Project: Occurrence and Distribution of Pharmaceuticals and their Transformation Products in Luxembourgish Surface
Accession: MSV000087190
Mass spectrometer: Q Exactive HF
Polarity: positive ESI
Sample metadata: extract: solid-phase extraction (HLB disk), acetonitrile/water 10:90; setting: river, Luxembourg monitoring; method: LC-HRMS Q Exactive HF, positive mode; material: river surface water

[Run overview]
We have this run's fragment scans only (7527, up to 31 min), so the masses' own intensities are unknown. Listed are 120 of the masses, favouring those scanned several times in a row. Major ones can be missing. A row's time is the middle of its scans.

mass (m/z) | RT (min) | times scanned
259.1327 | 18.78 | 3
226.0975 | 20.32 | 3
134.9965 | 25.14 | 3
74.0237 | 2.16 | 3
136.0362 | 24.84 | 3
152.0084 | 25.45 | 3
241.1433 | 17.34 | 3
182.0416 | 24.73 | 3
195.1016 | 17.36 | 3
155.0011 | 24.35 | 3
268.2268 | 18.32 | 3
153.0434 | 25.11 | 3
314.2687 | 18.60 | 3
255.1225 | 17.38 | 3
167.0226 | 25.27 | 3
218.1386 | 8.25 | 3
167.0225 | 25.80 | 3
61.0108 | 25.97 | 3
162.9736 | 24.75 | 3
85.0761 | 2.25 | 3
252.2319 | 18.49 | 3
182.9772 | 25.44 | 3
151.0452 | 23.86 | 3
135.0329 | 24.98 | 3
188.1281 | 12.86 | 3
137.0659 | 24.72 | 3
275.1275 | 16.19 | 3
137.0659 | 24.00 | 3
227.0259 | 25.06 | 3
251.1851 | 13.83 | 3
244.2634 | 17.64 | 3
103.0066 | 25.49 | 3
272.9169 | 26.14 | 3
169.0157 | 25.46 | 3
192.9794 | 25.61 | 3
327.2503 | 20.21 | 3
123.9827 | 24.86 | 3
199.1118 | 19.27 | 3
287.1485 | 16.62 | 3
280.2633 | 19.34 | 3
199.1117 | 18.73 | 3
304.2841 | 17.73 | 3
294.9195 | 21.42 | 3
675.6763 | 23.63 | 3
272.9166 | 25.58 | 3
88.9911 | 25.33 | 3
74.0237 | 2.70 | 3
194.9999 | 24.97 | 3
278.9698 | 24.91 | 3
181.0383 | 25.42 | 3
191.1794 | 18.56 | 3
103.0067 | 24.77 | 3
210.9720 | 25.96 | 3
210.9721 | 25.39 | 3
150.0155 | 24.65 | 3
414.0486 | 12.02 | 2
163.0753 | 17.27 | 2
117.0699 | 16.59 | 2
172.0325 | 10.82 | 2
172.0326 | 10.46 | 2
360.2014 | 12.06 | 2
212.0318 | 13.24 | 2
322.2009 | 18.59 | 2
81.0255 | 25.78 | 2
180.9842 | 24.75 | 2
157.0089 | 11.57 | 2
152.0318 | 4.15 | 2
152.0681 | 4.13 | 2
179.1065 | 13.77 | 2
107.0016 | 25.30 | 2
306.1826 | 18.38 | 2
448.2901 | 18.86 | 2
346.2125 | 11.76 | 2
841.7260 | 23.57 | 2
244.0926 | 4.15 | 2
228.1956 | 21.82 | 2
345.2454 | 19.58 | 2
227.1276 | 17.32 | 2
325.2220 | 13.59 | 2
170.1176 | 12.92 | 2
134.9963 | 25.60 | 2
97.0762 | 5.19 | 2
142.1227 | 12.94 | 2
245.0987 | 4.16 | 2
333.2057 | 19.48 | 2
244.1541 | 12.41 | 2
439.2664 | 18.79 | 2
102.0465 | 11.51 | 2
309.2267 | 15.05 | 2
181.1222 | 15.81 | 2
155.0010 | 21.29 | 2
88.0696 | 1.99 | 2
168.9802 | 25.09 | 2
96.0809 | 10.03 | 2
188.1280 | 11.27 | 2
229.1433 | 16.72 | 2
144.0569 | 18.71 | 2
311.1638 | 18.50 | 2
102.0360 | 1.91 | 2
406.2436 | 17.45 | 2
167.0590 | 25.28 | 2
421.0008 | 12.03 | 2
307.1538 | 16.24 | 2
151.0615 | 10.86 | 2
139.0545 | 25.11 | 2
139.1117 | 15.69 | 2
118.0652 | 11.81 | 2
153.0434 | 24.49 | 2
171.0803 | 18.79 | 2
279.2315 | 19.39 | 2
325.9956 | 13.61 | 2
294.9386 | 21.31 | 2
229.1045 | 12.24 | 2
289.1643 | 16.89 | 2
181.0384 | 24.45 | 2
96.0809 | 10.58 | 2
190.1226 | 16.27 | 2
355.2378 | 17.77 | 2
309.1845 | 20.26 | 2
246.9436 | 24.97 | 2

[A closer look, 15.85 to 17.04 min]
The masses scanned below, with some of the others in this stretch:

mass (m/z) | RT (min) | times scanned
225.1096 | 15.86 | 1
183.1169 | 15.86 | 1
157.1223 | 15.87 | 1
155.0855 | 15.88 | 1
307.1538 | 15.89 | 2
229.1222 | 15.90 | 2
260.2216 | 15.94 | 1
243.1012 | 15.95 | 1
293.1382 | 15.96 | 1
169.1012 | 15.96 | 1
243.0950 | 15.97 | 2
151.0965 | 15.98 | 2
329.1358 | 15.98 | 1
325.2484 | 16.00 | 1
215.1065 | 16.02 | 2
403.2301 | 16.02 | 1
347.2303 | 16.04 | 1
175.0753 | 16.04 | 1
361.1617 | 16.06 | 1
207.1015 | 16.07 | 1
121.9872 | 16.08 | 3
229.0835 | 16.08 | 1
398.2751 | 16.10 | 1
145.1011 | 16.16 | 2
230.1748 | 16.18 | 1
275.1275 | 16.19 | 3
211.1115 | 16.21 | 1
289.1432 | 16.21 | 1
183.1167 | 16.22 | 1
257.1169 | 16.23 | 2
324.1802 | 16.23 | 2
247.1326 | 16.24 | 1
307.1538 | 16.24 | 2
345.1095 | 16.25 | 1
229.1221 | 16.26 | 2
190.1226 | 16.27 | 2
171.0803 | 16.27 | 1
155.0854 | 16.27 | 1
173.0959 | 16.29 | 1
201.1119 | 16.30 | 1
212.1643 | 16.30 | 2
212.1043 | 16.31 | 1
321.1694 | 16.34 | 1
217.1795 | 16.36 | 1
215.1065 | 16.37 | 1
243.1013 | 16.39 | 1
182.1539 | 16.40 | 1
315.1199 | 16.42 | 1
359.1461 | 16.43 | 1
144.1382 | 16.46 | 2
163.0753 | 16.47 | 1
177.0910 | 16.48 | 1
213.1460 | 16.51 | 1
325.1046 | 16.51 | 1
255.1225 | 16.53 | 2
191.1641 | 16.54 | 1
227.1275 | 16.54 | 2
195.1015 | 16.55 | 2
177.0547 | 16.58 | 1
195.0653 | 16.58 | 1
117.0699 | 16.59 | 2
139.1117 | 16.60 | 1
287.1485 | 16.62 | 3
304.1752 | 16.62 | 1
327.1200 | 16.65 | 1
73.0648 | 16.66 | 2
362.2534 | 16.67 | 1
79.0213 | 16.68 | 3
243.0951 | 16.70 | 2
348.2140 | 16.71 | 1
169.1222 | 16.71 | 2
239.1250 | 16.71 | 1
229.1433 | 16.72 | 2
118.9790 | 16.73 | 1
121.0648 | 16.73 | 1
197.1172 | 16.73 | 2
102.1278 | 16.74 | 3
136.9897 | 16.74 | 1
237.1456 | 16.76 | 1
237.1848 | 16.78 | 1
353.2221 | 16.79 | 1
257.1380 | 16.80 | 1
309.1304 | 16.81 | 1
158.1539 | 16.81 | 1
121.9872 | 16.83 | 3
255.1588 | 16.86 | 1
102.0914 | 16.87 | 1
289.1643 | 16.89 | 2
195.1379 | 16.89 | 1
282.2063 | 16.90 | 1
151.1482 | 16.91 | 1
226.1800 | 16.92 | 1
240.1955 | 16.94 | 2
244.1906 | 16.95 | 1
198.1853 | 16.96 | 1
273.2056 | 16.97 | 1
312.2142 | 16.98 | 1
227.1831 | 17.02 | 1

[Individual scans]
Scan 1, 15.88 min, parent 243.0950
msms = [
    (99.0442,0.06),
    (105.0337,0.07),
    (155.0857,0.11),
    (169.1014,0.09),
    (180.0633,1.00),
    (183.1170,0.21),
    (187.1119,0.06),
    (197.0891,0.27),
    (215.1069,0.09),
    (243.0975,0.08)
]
Tentative composition C8H14F3N2O3+. The call may need more than this one scan.
Structure candidates for C8H13F3N2O3 [M+H]+, most likely first:
- N(6)-trifluoroacetyl-lysine, NC(CCCCNC(=O)C(F)(F)F)C(=O)O (33%)
- none of these (67%)
Fragment ions:
- 99.0442 = C5H7O2+
- 105.0337 = C7H5O+
- 180.0633 = C7H9F3NO+
- 197.0891 = C7H12F3N2O+
- 243.0975 = precursor

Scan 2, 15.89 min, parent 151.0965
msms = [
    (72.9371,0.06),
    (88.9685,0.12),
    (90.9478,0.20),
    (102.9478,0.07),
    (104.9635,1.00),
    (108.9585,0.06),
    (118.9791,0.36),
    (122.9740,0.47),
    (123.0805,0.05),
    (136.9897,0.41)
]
Ion C6H15O4+, likely [M+H]+ of C6H14O4; structure open. Some main peaks are unassigned, so the spectrum may be mixed.

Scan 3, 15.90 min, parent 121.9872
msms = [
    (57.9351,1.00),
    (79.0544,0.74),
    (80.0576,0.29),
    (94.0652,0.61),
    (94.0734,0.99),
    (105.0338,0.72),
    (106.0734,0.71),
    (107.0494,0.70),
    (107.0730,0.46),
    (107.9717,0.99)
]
No annotation.

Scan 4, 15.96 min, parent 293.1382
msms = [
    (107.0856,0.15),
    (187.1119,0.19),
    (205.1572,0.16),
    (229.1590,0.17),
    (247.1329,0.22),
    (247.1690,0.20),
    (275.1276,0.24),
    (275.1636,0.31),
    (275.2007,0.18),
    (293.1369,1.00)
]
Mass differences fit H2O to 275.1276, CH2O2 to 247.1329. Small ions: 107.0856 C8H11+.

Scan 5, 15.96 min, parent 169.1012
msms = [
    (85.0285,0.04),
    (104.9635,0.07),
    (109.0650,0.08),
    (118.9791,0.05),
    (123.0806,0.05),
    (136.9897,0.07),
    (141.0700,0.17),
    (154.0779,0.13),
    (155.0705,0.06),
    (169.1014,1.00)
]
Composition C13H13+; not identified further. May be an in-source fragment.

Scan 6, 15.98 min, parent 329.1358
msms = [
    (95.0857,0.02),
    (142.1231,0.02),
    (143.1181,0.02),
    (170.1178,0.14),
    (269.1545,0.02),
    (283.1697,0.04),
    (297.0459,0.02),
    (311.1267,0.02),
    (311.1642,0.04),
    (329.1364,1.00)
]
Composition C17H22NaO5+; not identified further. Another ion of the same compound would help confirm this.

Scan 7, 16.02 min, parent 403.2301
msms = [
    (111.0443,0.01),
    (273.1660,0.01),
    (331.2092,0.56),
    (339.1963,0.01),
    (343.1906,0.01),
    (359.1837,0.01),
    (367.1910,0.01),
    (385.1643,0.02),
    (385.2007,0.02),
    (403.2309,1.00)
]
Ion C18H36NaO8+, likely [M+Na]+ of C18H36O8; structure open. Likely class: Carboxylic acids and derivatives.
Structure candidates for C18H36O8 [M+Na]+, most likely first:
- CCC(C)COCCOCCOCCOCCOCCOCCC(=O)O (27%)
- CCCCCOCCOCCOCCOCCOCCOCCC(=O)O (22%)
- CC(O)COC(C)COC(C)COC(C)COC(C)COCCC(=O)O (5%)
- none of these (46%)
Fragment ions:
- 331.2092 = C15H32NaO6+
- 403.2309 = precursor

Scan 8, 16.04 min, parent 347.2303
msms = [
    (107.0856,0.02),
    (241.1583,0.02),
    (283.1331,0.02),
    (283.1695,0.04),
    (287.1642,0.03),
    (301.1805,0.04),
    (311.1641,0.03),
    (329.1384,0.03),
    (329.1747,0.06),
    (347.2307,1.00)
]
Small ions: 107.0856 C8H11+.

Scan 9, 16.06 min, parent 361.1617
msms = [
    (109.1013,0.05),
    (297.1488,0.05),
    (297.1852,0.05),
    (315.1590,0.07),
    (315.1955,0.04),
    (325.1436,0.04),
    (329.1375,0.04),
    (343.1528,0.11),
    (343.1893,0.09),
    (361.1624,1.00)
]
Tentative composition C18H26NaO6+. Another ion of the same compound would help confirm this.
Fragment ions:
- 109.1013 = C8H13+
- 329.1375 = C17H22NaO5+
- 343.1528 = C18H24NaO5+
- 361.1624 = precursor

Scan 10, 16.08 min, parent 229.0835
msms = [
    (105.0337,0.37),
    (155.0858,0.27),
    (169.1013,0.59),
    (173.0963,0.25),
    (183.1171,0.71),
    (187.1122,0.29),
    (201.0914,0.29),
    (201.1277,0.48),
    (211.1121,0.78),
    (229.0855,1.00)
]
Composition C12H14NaO3+; not identified further. Another ion of the same compound would help confirm this.

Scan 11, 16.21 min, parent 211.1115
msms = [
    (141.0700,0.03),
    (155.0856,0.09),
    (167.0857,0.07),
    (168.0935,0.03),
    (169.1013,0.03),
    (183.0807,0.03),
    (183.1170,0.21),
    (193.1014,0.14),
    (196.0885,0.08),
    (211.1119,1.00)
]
Composition C15H15O+; not identified further.
Fragment ions:
- 141.0700 = C11H9+
- 155.0856 = C12H11+
- 167.0857 = C13H11+
- 168.0935 = C13H12+•
- 169.1013 = C13H13+
- 183.0807 = C13H11O+
- 183.1170 = C14H15+
- 193.1014 = C15H13+
- 196.0885 = C14H12O+•
- 211.1119 = precursor

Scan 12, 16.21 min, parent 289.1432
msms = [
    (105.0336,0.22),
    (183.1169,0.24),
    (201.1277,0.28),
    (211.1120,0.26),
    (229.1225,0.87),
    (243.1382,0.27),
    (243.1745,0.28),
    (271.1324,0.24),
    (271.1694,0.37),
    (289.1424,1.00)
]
Composition C17H21O4+; not identified further.
Fragment ions:
- 105.0336 = C7H5O+
- 183.1169 = C14H15+
- 201.1277 = C14H17O+
- 211.1120 = C15H15O+
- 229.1225 = C15H17O2+
- 243.1382 = C16H19O2+
- 271.1324 = C17H19O3+
- 289.1424 = precursor

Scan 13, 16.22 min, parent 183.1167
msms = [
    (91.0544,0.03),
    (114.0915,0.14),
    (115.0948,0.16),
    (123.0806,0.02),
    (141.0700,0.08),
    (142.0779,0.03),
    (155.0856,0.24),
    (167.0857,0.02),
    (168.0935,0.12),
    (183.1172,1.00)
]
Composition C14H15+; not identified further.
Fragment ions:
- 91.0544 = C7H7+
- 141.0700 = C11H9+
- 142.0779 = C11H10+•
- 155.0856 = C12H11+
- 167.0857 = C13H11+
- 168.0935 = C13H12+•
- 183.1172 = precursor

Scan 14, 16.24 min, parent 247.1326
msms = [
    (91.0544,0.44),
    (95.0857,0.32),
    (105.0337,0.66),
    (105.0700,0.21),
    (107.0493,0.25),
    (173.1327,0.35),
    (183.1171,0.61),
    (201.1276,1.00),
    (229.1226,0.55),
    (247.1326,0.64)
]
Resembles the [M+H]+ spectrum of Terrecyclic Acid (C=C1C(=O)CC2C3CCC(C(=O)O)C12CC3(C)C, m/z 249.1485); the precursor differs by -H2. Formula C15H18O3, [M+H]+. The scaffold is a hypothesis.
Fragment ions:
- 91.0544 = C7H7+
- 95.0857 = C7H11+
- 105.0700 = C8H9+
- 107.0493 = C7H7O+
- 173.1327 = C13H17+
- 183.1171 = C14H15+
- 201.1276 = C14H17O+
- 229.1226 = C15H17O2+
- 247.1326 = precursor

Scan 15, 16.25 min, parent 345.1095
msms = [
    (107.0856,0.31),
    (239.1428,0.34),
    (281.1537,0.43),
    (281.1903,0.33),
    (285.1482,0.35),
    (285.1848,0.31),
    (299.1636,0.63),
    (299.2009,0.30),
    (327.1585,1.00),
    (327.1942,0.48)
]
Small ions: 107.0856 C8H11+.

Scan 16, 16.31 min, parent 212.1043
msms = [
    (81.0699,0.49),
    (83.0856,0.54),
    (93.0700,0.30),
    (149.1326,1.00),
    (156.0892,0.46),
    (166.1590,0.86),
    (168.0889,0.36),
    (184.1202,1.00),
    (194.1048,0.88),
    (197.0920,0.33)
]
Composition C12H15NNaO+; not identified further. Another ion of the same compound would help confirm this.

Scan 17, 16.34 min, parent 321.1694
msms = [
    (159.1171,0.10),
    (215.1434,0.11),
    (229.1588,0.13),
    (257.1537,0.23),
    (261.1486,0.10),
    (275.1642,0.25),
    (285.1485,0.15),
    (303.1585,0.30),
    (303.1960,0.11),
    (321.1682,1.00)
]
Composition C18H25O5+; not identified further.
Fragment ions:
- 159.1171 = C12H15+
- 215.1434 = C15H19O+
- 229.1588 = C16H21O+
- 257.1537 = C17H21O2+
- 261.1486 = C16H21O3+
- 275.1642 = C17H23O3+
- 285.1485 = C18H21O3+
- 303.1585 = C18H23O4+
- 321.1682 = precursor

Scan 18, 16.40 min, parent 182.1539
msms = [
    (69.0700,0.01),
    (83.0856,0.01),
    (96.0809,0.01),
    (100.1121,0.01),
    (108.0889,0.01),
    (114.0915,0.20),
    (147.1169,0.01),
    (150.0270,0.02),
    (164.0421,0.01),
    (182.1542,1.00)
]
Ion C11H20NO+, likely [M+H]+ of C11H19NO; structure open.
Structure candidates for C11H19NO [M+H]+, most likely first:
- 1-cyclopentylazepan-2-one, O=C1CCCCCN1C1CCCC1 (10%)
- N-cyclopentylcyclopentanecarboxamide, O=C(NC1CCCC1)C1CCCC1 (5%)
- none of these (85%)
Fragment ions:
- 69.0700 = C5H9+
- 83.0856 = C6H11+
- 96.0809 = C6H10N+
- 100.1121 = C6H14N+
- 114.0915 = C6H12NO+
- 182.1542 = precursor

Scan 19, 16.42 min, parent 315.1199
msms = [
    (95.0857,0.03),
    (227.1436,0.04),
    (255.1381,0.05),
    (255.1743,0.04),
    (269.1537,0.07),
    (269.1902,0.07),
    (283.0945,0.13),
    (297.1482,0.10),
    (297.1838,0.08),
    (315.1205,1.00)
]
Mass differences fit CH4O to 283.0945. Small ions: 95.0857 C7H11+.

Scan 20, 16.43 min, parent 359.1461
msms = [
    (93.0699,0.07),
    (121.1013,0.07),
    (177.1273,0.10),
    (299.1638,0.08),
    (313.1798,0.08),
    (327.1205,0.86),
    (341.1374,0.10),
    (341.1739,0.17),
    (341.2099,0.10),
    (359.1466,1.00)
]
Ion C18H24NaO6+, likely [M+Na]+ of C18H24O6; structure open.
Fragment ions:
- 93.0699 = C7H9+
- 121.1013 = C9H13+
- 177.1273 = C12H17O+
- 327.1205 = C17H20NaO5+
- 341.1374 = C18H22NaO5+
- 359.1466 = precursor

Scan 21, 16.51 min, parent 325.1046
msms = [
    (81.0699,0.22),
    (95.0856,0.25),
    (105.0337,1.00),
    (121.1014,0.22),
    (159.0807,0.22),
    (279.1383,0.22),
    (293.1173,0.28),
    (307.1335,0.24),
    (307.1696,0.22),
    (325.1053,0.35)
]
Small ions: 121.1014 C9H13+, 95.0856 C7H11+, 81.0699 C6H9+. Tentative formulas, best first: C17H18NaO5+ 0.09.

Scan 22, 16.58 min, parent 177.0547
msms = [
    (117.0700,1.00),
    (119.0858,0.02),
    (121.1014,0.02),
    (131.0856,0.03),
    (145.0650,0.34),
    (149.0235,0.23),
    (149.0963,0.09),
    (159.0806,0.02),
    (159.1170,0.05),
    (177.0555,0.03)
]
Tentative composition C10H9O3+.
Fragment ions:
- 149.0235 = C8H5O3+
- 177.0555 = precursor

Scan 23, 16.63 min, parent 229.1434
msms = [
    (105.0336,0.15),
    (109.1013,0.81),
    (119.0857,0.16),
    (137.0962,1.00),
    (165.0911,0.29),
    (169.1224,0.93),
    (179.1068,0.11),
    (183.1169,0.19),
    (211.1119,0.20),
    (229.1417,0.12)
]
Ion C12H21O4+, likely [M+H]+ of C12H20O4; structure open.
Fragment ions:
- 105.0336 = C7H5O+
- 109.1013 = C8H13+
- 119.0857 = C9H11+
- 137.0962 = C9H13O+
- 165.0911 = C10H13O2+
- 169.1224 = C10H17O2+
- 179.1068 = C11H15O2+
- 229.1417 = precursor

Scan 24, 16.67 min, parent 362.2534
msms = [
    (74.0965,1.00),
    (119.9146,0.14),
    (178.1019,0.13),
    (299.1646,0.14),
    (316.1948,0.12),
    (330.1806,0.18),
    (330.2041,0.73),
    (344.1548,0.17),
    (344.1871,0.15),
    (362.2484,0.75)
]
Small ions: 74.0965 C4H12N+. Tentative formulas, best first: C18H36NO6+ 0.13.

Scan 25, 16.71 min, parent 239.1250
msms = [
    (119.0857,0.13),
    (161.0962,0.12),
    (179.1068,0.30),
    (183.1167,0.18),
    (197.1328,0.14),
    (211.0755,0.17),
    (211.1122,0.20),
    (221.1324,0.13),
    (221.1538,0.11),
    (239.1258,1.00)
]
Tentative composition C11H20NaO4+. Another ion of the same compound would help confirm this.

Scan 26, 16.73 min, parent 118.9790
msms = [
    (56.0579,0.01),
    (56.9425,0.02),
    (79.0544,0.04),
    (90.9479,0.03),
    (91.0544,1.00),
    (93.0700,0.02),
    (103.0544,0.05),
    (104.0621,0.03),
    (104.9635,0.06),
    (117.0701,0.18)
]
Unknown.

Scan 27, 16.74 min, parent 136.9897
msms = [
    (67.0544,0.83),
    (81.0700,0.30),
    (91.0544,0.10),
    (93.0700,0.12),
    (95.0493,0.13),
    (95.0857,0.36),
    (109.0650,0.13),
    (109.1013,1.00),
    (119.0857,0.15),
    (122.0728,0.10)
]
Reads as iron adduct ion (FeC2H9O3+). This scan alone may not settle the call.

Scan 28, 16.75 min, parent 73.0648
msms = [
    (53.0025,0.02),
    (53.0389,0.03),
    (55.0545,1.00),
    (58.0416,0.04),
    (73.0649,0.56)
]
Ion C4H9O+, likely [M+H]+ of C4H8O; structure open. Likely class: Organooxygen compounds.
Structure candidates for C4H8O [M+H]+, most likely first:
- Butanone, CCC(C)=O (29%)
- 2-methylpropanal, CC(C)C=O (11%)
- none of these (60%)
Fragment ions:
- 55.0545 = C4H7+
- 73.0649 = precursor

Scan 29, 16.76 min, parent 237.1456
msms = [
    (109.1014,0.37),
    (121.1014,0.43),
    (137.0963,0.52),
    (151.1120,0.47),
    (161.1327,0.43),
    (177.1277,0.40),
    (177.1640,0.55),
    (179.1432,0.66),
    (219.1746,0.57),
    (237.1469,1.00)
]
Tentative composition C12H22NaO3+. Another ion of the same compound would help confirm this.
Fragment ions:
- 109.1014 = C8H13+
- 121.1014 = C9H13+
- 137.0963 = C9H13O+
- 151.1120 = C10H15O+
- 161.1327 = C12H17+
- 177.1277 = C12H17O+
- 179.1432 = C12H19O+
- 237.1469 = precursor

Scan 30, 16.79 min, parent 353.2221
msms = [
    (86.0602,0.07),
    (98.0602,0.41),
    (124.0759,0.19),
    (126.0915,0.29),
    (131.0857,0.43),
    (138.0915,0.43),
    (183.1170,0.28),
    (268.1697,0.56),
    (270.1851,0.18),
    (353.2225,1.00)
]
Composition C22H29N2O2+; not identified further.
Fragment ions:
- 86.0602 = C4H8NO+
- 98.0602 = C5H8NO+
- 124.0759 = C7H10NO+
- 126.0915 = C7H12NO+
- 131.0857 = C10H11+
- 138.0915 = C8H12NO+
- 183.1170 = C14H15+
- 268.1697 = C18H22NO+
- 270.1851 = C18H24NO+
- 353.2225 = precursor

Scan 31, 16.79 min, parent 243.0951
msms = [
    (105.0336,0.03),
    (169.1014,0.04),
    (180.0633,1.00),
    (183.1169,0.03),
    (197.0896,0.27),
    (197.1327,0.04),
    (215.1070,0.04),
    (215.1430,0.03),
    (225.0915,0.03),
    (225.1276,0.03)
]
Tentative composition C8H14F3N2O3+. The call may need more than this one scan.
Structure candidates for C8H13F3N2O3 [M+H]+, most likely first:
- N(6)-trifluoroacetyl-lysine, NC(CCCCNC(=O)C(F)(F)F)C(=O)O (33%)
- none of these (67%)
Fragment ions:
- 180.0633 = C7H9F3NO+
- 197.0896 = C7H12F3N2O+

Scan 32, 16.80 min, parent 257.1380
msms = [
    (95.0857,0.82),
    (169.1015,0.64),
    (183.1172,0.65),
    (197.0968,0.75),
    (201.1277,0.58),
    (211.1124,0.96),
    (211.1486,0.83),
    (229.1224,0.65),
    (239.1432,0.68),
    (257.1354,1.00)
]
Mass differences fit C6H10O5 to 95.0857. Small ions: 169.1015 C13H13+, 95.0857 C7H11+.

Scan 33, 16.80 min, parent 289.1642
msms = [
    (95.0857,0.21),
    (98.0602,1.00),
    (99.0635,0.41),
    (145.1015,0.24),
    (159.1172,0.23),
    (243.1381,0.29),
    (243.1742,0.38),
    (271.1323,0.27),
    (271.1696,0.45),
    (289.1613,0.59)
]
Tentative composition C14H25O6+. Another ion of the same compound would help confirm this.

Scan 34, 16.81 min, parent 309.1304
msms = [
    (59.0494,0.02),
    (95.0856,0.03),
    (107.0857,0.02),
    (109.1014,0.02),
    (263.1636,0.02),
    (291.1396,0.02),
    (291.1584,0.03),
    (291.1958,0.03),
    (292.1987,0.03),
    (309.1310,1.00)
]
Tentative composition C14H22NaO6+. The call may need more than this one scan.
Fragment ions:
- 59.0494 = C3H7O+
- 95.0856 = C7H11+
- 107.0857 = C8H11+
- 109.1014 = C8H13+
- 309.1310 = precursor

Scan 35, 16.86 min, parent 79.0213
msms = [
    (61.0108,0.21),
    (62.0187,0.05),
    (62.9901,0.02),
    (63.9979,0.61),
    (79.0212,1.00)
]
[M+H]+ of C2H6OS: Dimethyl sulfoxide, C[S+](C)[O-].
Structure candidates for C2H6OS [M+H]+, most likely first:
- Dimethyl sulfoxide, C[S+](C)[O-] (90%)
- none of these (10%)
Fragment ions:
- 61.0108 = C2H5S+
- 79.0212 = precursor

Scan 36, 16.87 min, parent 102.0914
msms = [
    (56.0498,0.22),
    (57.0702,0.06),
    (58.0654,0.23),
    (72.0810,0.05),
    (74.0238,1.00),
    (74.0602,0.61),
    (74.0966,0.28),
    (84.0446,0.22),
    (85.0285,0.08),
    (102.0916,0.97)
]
Composition C5H12NO+; not identified further.
Fragment ions:
- 56.0498 = C3H6N+
- 57.0702 = C4H9+
- 58.0654 = C3H8N+
- 72.0810 = C4H10N+
- 74.0602 = C3H8NO+
- 74.0966 = C4H12N+
- 102.0916 = precursor

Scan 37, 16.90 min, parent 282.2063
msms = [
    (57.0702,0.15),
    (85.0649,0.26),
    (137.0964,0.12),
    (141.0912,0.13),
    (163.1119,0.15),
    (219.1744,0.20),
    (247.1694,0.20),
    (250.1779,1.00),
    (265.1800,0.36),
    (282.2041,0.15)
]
Tentative composition C16H28NO3+.
Fragment ions:
- 57.0702 = C4H9+
- 85.0649 = C5H9O+
- 137.0964 = C9H13O+
- 141.0912 = C8H13O2+
- 163.1119 = C11H15O+
- 219.1744 = C15H23O+
- 247.1694 = C16H23O2+
- 265.1800 = C16H25O3+
- 282.2041 = precursor

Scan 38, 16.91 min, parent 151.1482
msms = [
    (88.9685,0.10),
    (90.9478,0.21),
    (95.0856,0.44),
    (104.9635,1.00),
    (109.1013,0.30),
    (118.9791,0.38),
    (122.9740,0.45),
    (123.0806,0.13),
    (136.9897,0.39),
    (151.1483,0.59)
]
Composition C11H19+; not identified further. Another ion of the same compound would help confirm this. Some main peaks are unassigned, so the spectrum may be mixed.

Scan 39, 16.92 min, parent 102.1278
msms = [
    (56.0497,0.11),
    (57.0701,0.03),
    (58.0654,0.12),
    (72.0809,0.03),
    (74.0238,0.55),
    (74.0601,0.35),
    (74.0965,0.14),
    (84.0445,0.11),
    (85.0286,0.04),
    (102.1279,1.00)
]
Ion C6H16N+, likely [M+H]+ of C6H15N; structure open.

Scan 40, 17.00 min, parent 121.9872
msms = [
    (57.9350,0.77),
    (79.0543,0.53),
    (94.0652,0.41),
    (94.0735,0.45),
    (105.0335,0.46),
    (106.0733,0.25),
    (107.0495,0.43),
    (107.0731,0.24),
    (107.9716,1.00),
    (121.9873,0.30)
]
Not annotated.

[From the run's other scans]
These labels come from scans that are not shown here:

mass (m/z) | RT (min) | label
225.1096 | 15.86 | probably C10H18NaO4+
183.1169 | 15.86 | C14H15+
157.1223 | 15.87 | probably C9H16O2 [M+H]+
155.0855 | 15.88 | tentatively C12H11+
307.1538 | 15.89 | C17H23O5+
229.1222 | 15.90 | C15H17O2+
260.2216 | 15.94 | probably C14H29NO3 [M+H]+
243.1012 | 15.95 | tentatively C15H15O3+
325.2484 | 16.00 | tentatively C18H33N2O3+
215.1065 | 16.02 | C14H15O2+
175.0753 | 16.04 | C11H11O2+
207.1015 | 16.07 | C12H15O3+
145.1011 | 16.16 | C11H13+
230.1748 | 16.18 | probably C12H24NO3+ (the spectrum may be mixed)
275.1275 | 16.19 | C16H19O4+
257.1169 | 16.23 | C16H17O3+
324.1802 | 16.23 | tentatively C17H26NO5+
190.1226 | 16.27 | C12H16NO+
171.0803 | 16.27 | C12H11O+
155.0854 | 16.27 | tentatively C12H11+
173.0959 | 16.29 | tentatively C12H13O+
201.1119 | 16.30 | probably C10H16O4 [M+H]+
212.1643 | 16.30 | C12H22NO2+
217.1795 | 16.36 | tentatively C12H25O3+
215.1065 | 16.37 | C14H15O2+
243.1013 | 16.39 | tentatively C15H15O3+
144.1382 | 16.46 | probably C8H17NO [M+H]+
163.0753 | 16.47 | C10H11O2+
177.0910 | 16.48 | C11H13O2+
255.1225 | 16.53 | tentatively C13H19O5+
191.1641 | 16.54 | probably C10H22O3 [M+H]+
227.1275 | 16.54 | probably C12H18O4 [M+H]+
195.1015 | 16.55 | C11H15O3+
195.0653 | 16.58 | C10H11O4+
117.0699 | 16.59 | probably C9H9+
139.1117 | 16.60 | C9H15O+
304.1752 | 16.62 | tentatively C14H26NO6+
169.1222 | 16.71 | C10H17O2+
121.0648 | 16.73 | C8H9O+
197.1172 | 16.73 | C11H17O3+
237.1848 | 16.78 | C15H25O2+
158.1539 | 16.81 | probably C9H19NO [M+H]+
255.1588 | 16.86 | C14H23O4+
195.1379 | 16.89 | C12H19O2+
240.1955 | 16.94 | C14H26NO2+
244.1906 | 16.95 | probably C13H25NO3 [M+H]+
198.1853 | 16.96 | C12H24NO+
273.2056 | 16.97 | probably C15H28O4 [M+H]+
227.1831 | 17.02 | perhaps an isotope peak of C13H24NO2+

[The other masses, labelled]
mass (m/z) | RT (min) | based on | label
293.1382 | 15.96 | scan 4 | unknown
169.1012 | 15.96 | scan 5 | probably C13H13+
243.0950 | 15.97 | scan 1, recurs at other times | tentatively C8H14F3N2O3+ (perhaps background, or a peak's tail)
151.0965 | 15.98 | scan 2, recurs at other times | probably C6H14O4 [M+H]+ (the spectrum may be mixed) (perhaps background, or a peak's tail)
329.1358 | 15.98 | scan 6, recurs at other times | probably C17H22NaO5+ (perhaps background, or a peak's tail)
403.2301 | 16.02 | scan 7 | probably C18H36O8 [M+Na]+
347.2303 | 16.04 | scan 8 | unknown
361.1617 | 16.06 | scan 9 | tentatively C18H26NaO6+
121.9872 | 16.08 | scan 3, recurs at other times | unknown (perhaps background, or a peak's tail)
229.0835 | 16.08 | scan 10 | probably C12H14NaO3+
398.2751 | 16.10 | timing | probably [M+NH4]+ of the molecule that gives 403.2301 (C18H36O8)
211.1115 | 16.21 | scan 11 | C15H15O+
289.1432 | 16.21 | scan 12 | C17H21O4+
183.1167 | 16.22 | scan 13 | C14H15+
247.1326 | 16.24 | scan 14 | probably C15H18O3 [M+H]+
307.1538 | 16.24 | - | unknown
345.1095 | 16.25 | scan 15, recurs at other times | unknown (perhaps background, or a peak's tail)
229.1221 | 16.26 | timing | probably [M+H-H2O]+ of the molecule that gives 247.1326 (C15H18O3)
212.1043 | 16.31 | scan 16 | probably C12H15NNaO+
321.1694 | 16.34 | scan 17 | C18H25O5+
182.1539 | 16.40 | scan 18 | probably C11H19NO [M+H]+
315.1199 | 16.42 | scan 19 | unknown
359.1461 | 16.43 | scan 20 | probably C18H24O6 [M+Na]+
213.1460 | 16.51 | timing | probably [M+Na]+ of the molecule that gives 191.1641 (C10H22O3)
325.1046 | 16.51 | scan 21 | unknown
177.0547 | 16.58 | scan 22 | tentatively C10H9O3+
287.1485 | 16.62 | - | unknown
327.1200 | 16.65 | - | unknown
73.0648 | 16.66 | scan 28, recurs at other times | probably C4H8O [M+H]+ (perhaps background, or a peak's tail)
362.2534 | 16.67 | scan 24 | unknown
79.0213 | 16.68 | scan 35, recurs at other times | Dimethyl sulfoxide, C2H6OS [M+H]+, usually a lab contaminant (perhaps background, or a peak's tail)
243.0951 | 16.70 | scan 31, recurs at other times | tentatively C8H14F3N2O3+ (perhaps background, or a peak's tail)
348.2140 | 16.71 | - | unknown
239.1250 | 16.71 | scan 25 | tentatively C11H20NaO4+
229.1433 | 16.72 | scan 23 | probably C12H20O4 [M+H]+
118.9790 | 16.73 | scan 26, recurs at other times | unknown (perhaps background, or a peak's tail)
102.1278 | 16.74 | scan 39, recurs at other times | probably C6H15N [M+H]+ (perhaps background, or a peak's tail)
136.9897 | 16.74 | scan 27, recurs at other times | probably an iron adduct ion (perhaps background, or a peak's tail)
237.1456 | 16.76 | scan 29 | tentatively C12H22NaO3+
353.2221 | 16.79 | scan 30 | C22H29N2O2+
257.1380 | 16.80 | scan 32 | unknown
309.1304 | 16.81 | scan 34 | tentatively C14H22NaO6+
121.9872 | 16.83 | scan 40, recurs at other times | unknown (perhaps background, or a peak's tail)
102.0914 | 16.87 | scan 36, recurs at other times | C5H12NO+ (perhaps background, or a peak's tail)
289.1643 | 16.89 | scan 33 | tentatively C14H25O6+
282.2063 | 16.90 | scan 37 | tentatively C16H28NO3+
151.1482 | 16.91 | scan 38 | probably C11H19+ (the spectrum may be mixed)
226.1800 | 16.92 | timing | probably [M+H-H2O]+ of the molecule that gives 244.1906 (C13H25NO3)
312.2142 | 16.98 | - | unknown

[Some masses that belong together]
- At 16.02 min, 2 masses probably come from one molecule, C18H36O8: 403.2301 [M+Na]+ and 398.2751 [M+NH4]+.
- At 16.24 min, 2 masses probably come from one molecule, C15H18O3: 247.1326 [M+H]+ and 229.1221 [M+H-H2O]+.
- At 16.54 min, 2 masses probably come from one molecule, C10H22O3: 191.1641 [M+H]+ and 213.1460 [M+Na]+.
- At 16.95 min, 2 masses probably come from one molecule, C13H25NO3: 244.1906 [M+H]+ and 226.1800 [M+H-H2O]+.